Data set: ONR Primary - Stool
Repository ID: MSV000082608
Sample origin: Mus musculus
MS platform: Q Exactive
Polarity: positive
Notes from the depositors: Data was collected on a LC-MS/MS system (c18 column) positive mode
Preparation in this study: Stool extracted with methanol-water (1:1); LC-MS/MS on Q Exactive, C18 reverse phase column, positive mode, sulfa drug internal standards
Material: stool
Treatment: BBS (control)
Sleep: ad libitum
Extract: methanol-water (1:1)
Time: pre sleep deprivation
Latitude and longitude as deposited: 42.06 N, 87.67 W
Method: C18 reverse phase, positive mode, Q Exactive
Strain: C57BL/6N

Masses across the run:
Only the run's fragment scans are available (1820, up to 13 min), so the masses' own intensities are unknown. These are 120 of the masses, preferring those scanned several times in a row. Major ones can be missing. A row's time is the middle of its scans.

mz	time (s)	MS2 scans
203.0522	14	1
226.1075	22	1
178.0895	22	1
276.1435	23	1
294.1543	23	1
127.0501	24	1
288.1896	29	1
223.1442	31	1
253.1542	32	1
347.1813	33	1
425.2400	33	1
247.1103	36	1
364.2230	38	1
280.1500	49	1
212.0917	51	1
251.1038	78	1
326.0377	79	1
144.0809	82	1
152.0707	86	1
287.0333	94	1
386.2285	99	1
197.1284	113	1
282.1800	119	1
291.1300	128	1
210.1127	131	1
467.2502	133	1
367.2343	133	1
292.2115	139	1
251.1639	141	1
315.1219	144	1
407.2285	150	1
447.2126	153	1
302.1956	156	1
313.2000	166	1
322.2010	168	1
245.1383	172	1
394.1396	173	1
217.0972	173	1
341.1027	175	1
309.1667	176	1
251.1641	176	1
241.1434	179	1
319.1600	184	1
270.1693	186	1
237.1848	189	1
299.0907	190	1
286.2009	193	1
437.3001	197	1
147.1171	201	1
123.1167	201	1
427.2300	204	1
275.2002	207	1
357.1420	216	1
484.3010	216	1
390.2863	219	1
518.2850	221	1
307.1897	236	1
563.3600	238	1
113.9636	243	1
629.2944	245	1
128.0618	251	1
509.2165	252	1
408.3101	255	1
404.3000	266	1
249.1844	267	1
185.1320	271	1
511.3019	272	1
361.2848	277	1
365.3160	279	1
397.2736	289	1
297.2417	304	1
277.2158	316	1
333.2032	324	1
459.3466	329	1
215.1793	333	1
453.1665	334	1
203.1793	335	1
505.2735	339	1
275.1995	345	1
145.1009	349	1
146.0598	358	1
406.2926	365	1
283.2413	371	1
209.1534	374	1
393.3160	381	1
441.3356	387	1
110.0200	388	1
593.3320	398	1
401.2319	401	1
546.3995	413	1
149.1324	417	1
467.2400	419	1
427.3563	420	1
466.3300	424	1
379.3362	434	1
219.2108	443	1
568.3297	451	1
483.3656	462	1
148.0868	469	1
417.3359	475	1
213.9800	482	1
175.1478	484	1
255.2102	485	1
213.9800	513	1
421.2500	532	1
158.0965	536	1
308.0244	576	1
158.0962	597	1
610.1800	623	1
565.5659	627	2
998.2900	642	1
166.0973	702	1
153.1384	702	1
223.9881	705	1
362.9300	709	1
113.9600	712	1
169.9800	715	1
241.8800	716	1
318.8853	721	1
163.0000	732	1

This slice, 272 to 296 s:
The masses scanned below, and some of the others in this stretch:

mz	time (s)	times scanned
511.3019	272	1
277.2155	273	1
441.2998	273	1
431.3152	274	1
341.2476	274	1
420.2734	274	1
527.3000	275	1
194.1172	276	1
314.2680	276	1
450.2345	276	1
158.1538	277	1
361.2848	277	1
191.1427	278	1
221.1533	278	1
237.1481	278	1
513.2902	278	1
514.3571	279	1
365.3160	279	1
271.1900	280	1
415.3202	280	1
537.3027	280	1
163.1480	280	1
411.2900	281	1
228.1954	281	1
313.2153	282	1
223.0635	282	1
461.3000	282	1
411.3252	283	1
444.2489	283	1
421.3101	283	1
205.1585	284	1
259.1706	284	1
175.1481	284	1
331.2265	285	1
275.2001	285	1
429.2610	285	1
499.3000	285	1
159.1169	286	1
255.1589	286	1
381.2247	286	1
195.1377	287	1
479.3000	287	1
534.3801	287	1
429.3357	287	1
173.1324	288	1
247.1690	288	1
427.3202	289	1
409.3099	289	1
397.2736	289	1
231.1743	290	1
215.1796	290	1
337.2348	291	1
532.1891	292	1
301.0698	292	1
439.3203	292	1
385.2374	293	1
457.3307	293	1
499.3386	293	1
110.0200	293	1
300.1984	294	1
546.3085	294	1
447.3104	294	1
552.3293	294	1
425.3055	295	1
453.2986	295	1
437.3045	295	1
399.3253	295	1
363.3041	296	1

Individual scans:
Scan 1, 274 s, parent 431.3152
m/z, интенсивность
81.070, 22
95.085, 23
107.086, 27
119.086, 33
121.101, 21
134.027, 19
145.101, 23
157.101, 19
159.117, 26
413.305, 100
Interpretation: Ion formula C27H43O4+; adduct and structure open. Likely class: Steroids and steroid derivatives.
Peak assignments: 413.305 = C27H41O3+ loss of H2O; 159.117 = C12H15+; 157.101 = C12H13+; 145.101 = C11H13+; 121.101 = C9H13+; 119.086 = C9H11+; 107.086 = C8H11+; 95.085 = C7H11+; 81.070 = C6H9+

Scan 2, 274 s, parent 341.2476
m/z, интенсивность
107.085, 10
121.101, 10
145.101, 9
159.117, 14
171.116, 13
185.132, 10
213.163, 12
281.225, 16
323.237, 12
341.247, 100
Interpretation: Ion formula C23H33O2+; adduct and structure open. Likely class: Steroids and steroid derivatives.
Peak assignments: 341.247 = C23H33O2+ (precursor); 323.237 = C23H31O+ loss of H2O; 281.225 = C21H29+ loss of C2H4O2; 185.132 = C14H17+; 171.116 = C13H15+; 159.117 = C12H15+; 145.101 = C11H13+; 121.101 = C9H13+; 107.085 = C8H11+

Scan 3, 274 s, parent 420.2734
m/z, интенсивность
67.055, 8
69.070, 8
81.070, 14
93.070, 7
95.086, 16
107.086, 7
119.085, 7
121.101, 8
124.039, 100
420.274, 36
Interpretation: The ion is best explained as C24H38NO5+.
Peak assignments: 420.274 = C24H38NO5+ (precursor); 121.101 = C9H13+; 119.085 = C9H11+; 107.086 = C8H11+; 95.086 = C7H11+; 93.070 = C7H9+; 81.070 = C6H9+; 69.070 = C5H9+; 67.055 = C5H7+

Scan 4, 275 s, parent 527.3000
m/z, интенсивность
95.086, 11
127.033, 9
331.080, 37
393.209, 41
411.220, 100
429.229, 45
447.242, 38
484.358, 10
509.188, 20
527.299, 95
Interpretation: Low-mass fragments fit 95.086 C7H11+.

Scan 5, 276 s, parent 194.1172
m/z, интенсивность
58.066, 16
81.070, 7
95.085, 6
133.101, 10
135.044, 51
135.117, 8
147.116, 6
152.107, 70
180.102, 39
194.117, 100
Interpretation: Best ion formula, uncertain: C11H16NO2+.
Peak assignments: 194.117 = C11H16NO2+ (precursor); 180.102 = C10H14NO2+ loss of CH2; 152.107 = C9H14NO+ loss of C2H2O; 135.117 = C10H15+ loss of CHNO2; 135.044 = C8H7O2+ loss of C3H9N; 133.101 = C10H13+ loss of CH3NO2; 95.085 = C7H11+ loss of C4H5NO2; 81.070 = C6H9+; 58.066 = C3H8N+

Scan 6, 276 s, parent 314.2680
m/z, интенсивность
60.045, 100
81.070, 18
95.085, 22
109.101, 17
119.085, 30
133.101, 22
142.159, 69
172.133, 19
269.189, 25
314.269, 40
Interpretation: Ion formula C18H36NO3+; adduct and structure open.
Peak assignments: 314.269 = C18H36NO3+ (precursor); 172.133 = C9H18NO2+; 142.159 = C9H20N+; 133.101 = C10H13+; 119.085 = C9H11+; 109.101 = C8H13+; 95.085 = C7H11+; 81.070 = C6H9+; 60.045 = C2H6NO+

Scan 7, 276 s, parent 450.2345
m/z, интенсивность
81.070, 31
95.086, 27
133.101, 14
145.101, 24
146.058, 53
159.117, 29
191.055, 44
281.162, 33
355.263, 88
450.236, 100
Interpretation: Low-mass fragments fit 159.117 C12H15+, 145.101 C11H13+, 133.101 C10H13+, 95.086 C7H11+, 81.070 C6H9+.

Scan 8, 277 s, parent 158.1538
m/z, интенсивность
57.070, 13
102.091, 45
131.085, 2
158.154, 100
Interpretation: C9H20NO+; most likely C9H19NO as [M+H]+. No structure assigned.
Peak assignments: 158.154 = C9H20NO+ (precursor); 102.091 = C5H12NO+ loss of C4H8; 57.070 = C4H9+

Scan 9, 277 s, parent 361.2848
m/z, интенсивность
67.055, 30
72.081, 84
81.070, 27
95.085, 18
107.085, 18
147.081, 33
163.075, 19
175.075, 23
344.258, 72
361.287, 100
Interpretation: Ion formula C22H37N2O2+; adduct and structure open.
Peak assignments: 361.287 = C22H37N2O2+ (precursor); 344.258 = C22H34NO2+ loss of NH3; 175.075 = C11H11O2+; 163.075 = C10H11O2+; 147.081 = C10H11O+; 107.085 = C8H11+; 95.085 = C7H11+; 81.070 = C6H9+; 72.081 = C4H10N+; 67.055 = C5H7+

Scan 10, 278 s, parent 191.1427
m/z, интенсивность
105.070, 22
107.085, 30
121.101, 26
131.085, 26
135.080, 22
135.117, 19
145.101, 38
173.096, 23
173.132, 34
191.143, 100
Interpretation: Ion formula C13H19O+; adduct and structure open.
Peak assignments: 191.143 = C13H19O+ (precursor); 173.132 = C13H17+ loss of H2O; 145.101 = C11H13+ loss of C2H6O; 135.117 = C10H15+ loss of C3H4O; 135.080 = C9H11O+ loss of C4H8; 131.085 = C10H11+ loss of C3H8O; 121.101 = C9H13+ loss of C4H6O; 107.085 = C8H11+ loss of C5H8O; 105.070 = C8H9+ loss of C5H10O

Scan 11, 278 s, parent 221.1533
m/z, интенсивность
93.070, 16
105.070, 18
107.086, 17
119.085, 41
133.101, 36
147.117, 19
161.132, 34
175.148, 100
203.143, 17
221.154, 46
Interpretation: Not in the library, but it fragments like 8a-methyl-3,5-dimethylidene-dodecahydronaphtho[2,3-b]furan-2-one (C=C1C(=O)OC2CC3(C)CCCC(=C)C3CC12) offset by -12.0000 = -C. (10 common, 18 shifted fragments) Formula C14H20O2, [M+H]+. The scaffold is a hypothesis.
Peak assignments: 221.154 = C14H21O2+ (precursor); 203.143 = C14H19O+ loss of H2O; 175.148 = C13H19+ loss of CH2O2; 161.132 = C12H17+ loss of C2H4O2; 147.117 = C11H15+ loss of C3H6O2; 133.101 = C10H13+ loss of C4H8O2; 119.085 = C9H11+; 107.086 = C8H11+; 105.070 = C8H9+; 93.070 = C7H9+

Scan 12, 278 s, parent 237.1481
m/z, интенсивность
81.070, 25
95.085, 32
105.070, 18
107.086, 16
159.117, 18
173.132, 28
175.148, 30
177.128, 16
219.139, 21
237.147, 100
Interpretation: Mass differences fit C2H4O2 to 177.128, CH2O2 + H2O to 173.132. Low-mass fragments fit 173.132 C13H17+, 159.117 C12H15+, 107.086 C8H11+, 105.070 C8H9+, 95.085 C7H11+, 81.070 C6H9+.

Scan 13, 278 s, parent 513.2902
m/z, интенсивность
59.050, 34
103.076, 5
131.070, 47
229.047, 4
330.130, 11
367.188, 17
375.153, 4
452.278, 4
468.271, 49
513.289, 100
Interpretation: Mass differences fit CH3NO to 468.271. Low-mass fragments fit 103.076 C5H11O2+, 59.050 C3H7O+.

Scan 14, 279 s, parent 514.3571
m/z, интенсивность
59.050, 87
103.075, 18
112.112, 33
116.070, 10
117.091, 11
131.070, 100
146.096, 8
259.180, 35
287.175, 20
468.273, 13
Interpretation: Best ion formula, uncertain: C24H52NO10+.
Peak assignments: 131.070 = C6H11O3+; 117.091 = C6H13O2+; 103.075 = C5H11O2+; 59.050 = C3H7O+

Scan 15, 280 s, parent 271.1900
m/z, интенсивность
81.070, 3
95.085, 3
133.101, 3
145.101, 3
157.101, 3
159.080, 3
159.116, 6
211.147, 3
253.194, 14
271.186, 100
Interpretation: Low-mass fragments fit 95.085 C7H11+, 81.070 C6H9+.

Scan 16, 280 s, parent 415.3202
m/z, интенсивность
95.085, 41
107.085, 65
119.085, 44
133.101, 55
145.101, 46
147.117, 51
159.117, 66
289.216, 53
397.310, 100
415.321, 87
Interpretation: Ion formula C27H43O3+; adduct and structure open. Likely class: Steroids and steroid derivatives.
Peak assignments: 415.321 = C27H43O3+ (precursor); 397.310 = C27H41O2+ loss of H2O; 289.216 = C19H29O2+; 159.117 = C12H15+; 147.117 = C11H15+; 145.101 = C11H13+; 133.101 = C10H13+; 119.085 = C9H11+; 107.085 = C8H11+; 95.085 = C7H11+

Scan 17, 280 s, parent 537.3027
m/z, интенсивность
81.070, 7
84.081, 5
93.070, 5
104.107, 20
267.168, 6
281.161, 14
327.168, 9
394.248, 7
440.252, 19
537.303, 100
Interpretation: Best ion formula, uncertain: C28H42N4NaO5+. Another ion of the same compound would help confirm this.
Peak assignments: 537.303 = C28H42N4NaO5+ (precursor); 440.252 = C23H35N3NaO4+ loss of C5H7NO; 267.168 = C12H24N2NaO3+; 104.107 = C5H14NO+; 93.070 = C7H9+; 84.081 = C5H10N+; 81.070 = C6H9+

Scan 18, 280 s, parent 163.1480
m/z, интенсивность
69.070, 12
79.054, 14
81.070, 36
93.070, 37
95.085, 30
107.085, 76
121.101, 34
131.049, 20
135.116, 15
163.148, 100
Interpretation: Ion formula C12H19+; adduct and structure open.
Peak assignments: 163.148 = C12H19+ (precursor); 135.116 = C10H15+ loss of C2H4; 121.101 = C9H13+ loss of C3H6; 107.085 = C8H11+ loss of C4H8; 95.085 = C7H11+ loss of C5H8; 93.070 = C7H9+ loss of C5H10; 81.070 = C6H9+ loss of C6H10; 79.054 = C6H7+ loss of C6H12; 69.070 = C5H9+ loss of C7H10

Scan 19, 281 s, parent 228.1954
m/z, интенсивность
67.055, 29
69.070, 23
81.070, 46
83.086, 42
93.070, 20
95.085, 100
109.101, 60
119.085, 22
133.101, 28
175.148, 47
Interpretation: Ion formula C13H26NO2+; adduct and structure open. Likely class: Fatty Acyls.
Peak assignments: 175.148 = C13H19+ loss of 2 H2O + NH3; 133.101 = C10H13+; 119.085 = C9H11+; 109.101 = C8H13+; 95.085 = C7H11+; 93.070 = C7H9+; 83.086 = C6H11+; 81.070 = C6H9+; 69.070 = C5H9+; 67.055 = C5H7+

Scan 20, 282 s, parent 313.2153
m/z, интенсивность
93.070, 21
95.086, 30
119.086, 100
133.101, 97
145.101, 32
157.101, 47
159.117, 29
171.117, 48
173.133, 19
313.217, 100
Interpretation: Best ion formula, uncertain: C21H29O2+.
Peak assignments: 313.217 = C21H29O2+ (precursor); 173.133 = C13H17+; 171.117 = C13H15+; 159.117 = C12H15+; 157.101 = C12H13+; 145.101 = C11H13+; 133.101 = C10H13+; 119.086 = C9H11+; 95.086 = C7H11+; 93.070 = C7H9+

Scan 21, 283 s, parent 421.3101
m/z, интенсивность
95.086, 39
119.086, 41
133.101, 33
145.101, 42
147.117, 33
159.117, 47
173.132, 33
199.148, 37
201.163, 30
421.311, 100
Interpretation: Ion formula C29H41O2+; adduct and structure open.
Peak assignments: 421.311 = C29H41O2+ (precursor); 201.163 = C15H21+; 199.148 = C15H19+; 173.132 = C13H17+; 159.117 = C12H15+; 147.117 = C11H15+; 145.101 = C11H13+; 133.101 = C10H13+; 119.086 = C9H11+; 95.086 = C7H11+

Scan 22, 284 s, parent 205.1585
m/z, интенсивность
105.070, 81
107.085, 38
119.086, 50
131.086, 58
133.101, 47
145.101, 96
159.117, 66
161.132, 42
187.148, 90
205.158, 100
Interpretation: Ion formula C14H21O+; adduct and structure open.
Peak assignments: 205.158 = C14H21O+ (precursor); 187.148 = C14H19+ loss of H2O; 161.132 = C12H17+ loss of C2H4O; 159.117 = C12H15+ loss of C2H6O; 145.101 = C11H13+ loss of C3H8O; 133.101 = C10H13+ loss of C4H8O; 131.086 = C10H11+ loss of C4H10O; 119.086 = C9H11+ loss of C5H10O; 107.085 = C8H11+ loss of C6H10O; 105.070 = C8H9+

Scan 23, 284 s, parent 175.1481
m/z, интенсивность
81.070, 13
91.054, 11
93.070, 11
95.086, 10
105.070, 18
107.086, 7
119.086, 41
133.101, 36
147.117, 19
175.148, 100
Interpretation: Ion formula C13H19+; adduct and structure open. Possibly formed in the source.
Peak assignments: 175.148 = C13H19+ (precursor); 147.117 = C11H15+ loss of C2H4; 133.101 = C10H13+ loss of C3H6; 119.086 = C9H11+ loss of C4H8; 107.086 = C8H11+ loss of C5H8; 105.070 = C8H9+ loss of C5H10; 95.086 = C7H11+ loss of C6H8; 93.070 = C7H9+ loss of C6H10; 91.054 = C7H7+ loss of C6H12; 81.070 = C6H9+ loss of C7H10

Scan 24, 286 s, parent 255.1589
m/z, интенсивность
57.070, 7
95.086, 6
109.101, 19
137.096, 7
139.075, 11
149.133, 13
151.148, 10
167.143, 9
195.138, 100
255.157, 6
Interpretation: C14H23O4+; most likely C14H22O4 as [M+H]+. No structure assigned.
Peak assignments: 255.157 = C14H23O4+ (precursor); 195.138 = C12H19O2+ loss of C2H4O2; 167.143 = C11H19O+ loss of C3H4O3; 151.148 = C11H19+; 149.133 = C11H17+; 139.075 = C8H11O2+; 137.096 = C9H13O+; 109.101 = C8H13+; 95.086 = C7H11+; 57.070 = C4H9+

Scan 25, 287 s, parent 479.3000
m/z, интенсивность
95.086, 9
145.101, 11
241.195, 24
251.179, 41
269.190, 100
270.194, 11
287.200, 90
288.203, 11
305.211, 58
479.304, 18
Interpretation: C27H43O7+; most likely C27H42O7 as [M+H]+. No structure assigned. Likely class: Steroids and steroid derivatives.
Peak assignments: 479.304 = C27H43O7+ (precursor); 305.211 = C19H29O3+; 287.200 = C19H27O2+; 269.190 = C19H25O+; 251.179 = C19H23+; 241.195 = C18H25+; 145.101 = C11H13+; 95.086 = C7H11+

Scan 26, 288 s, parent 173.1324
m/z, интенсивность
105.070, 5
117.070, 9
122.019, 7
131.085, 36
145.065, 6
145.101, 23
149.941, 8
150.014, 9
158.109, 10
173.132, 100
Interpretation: Ion formula C13H17+; adduct and structure open.
Peak assignments: 173.132 = C13H17+ (precursor); 158.109 = C12H14+•; 145.101 = C11H13+ loss of C2H4; 131.085 = C10H11+ loss of C3H6; 117.070 = C9H9+ loss of C4H8; 105.070 = C8H9+ loss of C5H8
Candidates, with the chance of each: 5% 4,6,7-trimethyl-1,2,3,4-tetrahydronaphthalen-1-ol, Cc1cc2c(cc1C)C(O)CCC2C as [M+H-H2O]+; 4% 2,2,4,7-tetramethyl-1,3-dihydroinden-1-ol, Cc1ccc(C)c2c1CC(C)(C)C2O as [M+H-H2O]+; 3% 1,1,6-Trimethyl-1,2-dihydronaphthalene, Cc1ccc2c(c1)C=CCC2(C)C as [M+H]+; 88% something else

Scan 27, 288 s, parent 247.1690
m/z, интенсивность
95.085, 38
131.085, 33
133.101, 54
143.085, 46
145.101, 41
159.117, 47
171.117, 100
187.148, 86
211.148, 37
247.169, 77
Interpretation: Ion formula C16H23O2+; adduct and structure open.
Peak assignments: 247.169 = C16H23O2+ (precursor); 211.148 = C16H19+ loss of 2 H2O; 187.148 = C14H19+ loss of C2H4O2; 171.117 = C13H15+ loss of C3H8O2; 159.117 = C12H15+ loss of C4H8O2; 145.101 = C11H13+; 143.085 = C11H11+; 133.101 = C10H13+; 131.085 = C10H11+; 95.085 = C7H11+

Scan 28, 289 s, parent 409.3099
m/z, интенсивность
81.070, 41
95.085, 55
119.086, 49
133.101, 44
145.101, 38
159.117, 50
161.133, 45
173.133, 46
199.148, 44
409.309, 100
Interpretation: Ion formula C28H41O2+; adduct and structure open.
Peak assignments: 409.309 = C28H41O2+ (precursor); 199.148 = C15H19+; 173.133 = C13H17+; 161.133 = C12H17+; 159.117 = C12H15+; 145.101 = C11H13+; 133.101 = C10H13+; 119.086 = C9H11+; 95.085 = C7H11+; 81.070 = C6H9+

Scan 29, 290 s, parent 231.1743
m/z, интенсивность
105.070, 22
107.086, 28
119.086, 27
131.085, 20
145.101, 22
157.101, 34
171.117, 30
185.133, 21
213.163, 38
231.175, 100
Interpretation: Ion formula C16H23O+; adduct and structure open.
Peak assignments: 231.175 = C16H23O+ (precursor); 213.163 = C16H21+ loss of H2O; 185.133 = C14H17+ loss of C2H6O; 171.117 = C13H15+ loss of C3H8O; 157.101 = C12H13+ loss of C4H10O; 145.101 = C11H13+ loss of C5H10O; 131.085 = C10H11+; 119.086 = C9H11+; 107.086 = C8H11+; 105.070 = C8H9+

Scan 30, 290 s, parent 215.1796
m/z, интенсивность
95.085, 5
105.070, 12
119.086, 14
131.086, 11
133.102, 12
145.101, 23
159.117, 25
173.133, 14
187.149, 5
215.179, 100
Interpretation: Ion formula C16H23+; adduct and structure open.
Peak assignments: 215.179 = C16H23+ (precursor); 187.149 = C14H19+ loss of C2H4; 173.133 = C13H17+ loss of C3H6; 159.117 = C12H15+ loss of C4H8; 145.101 = C11H13+ loss of C5H10; 133.102 = C10H13+ loss of C6H10; 131.086 = C10H11+ loss of C6H12; 119.086 = C9H11+ loss of C7H12; 105.070 = C8H9+; 95.085 = C7H11+

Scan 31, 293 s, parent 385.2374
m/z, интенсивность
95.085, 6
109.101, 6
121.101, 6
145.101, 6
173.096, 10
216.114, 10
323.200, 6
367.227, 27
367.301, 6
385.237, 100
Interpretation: Ion formula C24H33O4+; adduct and structure open.
Peak assignments: 385.237 = C24H33O4+ (precursor); 367.227 = C24H31O3+ loss of H2O; 323.200 = C22H27O2+ loss of C2H6O2; 216.114 = C14H16O2+•; 173.096 = C12H13O+; 145.101 = C11H13+; 121.101 = C9H13+; 109.101 = C8H13+; 95.085 = C7H11+

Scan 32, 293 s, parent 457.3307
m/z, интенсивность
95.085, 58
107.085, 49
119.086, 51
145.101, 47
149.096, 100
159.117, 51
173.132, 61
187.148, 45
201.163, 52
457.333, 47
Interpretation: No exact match. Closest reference: a known compound, CC(=CCCC(C)C1CCC2(C)C3=CCC4C(C)(C)C(=O)CCC4(C)C3CCC12C)C(=O)O ([M+H]+ 455.3520), shifted by +1.9793 (+O -CH2). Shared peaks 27, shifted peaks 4. Formula C29H44O4, [M+H]+. The formula is firmer than the structure.
Peak assignments: 457.333 = C29H45O4+ (precursor); 201.163 = C15H21+; 187.148 = C14H19+; 173.132 = C13H17+; 159.117 = C12H15+; 149.096 = C10H13O+; 145.101 = C11H13+; 119.086 = C9H11+; 107.085 = C8H11+; 95.085 = C7H11+

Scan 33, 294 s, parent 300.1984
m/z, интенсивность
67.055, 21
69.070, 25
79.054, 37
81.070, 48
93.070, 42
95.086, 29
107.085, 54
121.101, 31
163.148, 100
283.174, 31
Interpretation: Ion formula C16H30NO2S+; adduct and structure open.
Peak assignments: 283.174 = C16H27O2S+ loss of NH3; 163.148 = C12H19+; 121.101 = C9H13+; 107.085 = C8H11+; 95.086 = C7H11+; 93.070 = C7H9+; 81.070 = C6H9+; 79.054 = C6H7+; 69.070 = C5H9+; 67.055 = C5H7+

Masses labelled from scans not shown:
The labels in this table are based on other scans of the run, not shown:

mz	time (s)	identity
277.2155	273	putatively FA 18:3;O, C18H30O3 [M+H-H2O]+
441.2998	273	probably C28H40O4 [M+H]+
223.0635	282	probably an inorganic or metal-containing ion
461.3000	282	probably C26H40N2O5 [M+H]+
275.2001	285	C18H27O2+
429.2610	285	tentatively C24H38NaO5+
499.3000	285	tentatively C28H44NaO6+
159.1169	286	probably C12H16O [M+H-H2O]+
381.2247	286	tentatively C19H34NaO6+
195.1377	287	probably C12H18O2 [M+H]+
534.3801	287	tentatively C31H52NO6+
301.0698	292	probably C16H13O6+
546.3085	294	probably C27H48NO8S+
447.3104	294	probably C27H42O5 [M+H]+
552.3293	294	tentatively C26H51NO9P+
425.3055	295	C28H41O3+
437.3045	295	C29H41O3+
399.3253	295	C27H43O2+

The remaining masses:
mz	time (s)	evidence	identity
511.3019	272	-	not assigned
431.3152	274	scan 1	C27H43O4+
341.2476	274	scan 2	C23H33O2+
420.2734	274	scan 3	C24H38NO5+
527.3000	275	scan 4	not assigned
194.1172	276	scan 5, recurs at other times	tentatively C11H16NO2+ (perhaps background, or a peak's tail)
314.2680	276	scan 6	C18H36NO3+
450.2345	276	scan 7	not assigned
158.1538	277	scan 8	probably C9H19NO [M+H]+
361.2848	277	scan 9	C22H37N2O2+
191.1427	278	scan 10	C13H19O+
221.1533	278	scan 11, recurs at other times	probably C14H20O2 [M+H]+ (perhaps background, or a peak's tail)
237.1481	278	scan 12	not assigned
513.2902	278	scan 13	not assigned
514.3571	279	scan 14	tentatively C24H52NO10+
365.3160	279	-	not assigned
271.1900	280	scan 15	not assigned
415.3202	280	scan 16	C27H43O3+
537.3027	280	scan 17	tentatively C28H42N4NaO5+
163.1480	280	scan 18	C12H19+
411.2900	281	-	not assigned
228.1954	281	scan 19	C13H26NO2+
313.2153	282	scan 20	tentatively C21H29O2+
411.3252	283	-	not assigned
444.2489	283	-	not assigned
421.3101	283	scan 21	C29H41O2+
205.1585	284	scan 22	C14H21O+
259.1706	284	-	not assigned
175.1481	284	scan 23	C13H19+
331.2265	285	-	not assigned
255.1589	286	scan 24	probably C14H22O4 [M+H]+
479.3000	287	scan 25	probably C27H42O7 [M+H]+
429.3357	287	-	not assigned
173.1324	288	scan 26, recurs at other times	C13H17+ (perhaps background, or a peak's tail)
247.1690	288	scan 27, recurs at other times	C16H23O2+ (perhaps background, or a peak's tail)
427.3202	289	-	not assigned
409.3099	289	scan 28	C28H41O2+
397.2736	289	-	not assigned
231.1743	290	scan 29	C16H23O+
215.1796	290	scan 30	C16H23+
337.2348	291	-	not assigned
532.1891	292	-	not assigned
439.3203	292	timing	probably [M+H-H2O]+ of the molecule that gives 457.3307 (C29H44O4)
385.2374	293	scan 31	C24H33O4+
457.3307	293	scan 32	probably C29H44O4 [M+H]+
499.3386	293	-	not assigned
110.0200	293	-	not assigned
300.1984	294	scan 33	C16H30NO2S+
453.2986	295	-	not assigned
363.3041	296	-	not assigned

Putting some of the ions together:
- At 293 s, 2 masses probably come from one molecule, C29H44O4: 457.3307 [M+H]+ and 439.3203 [M+H-H2O]+.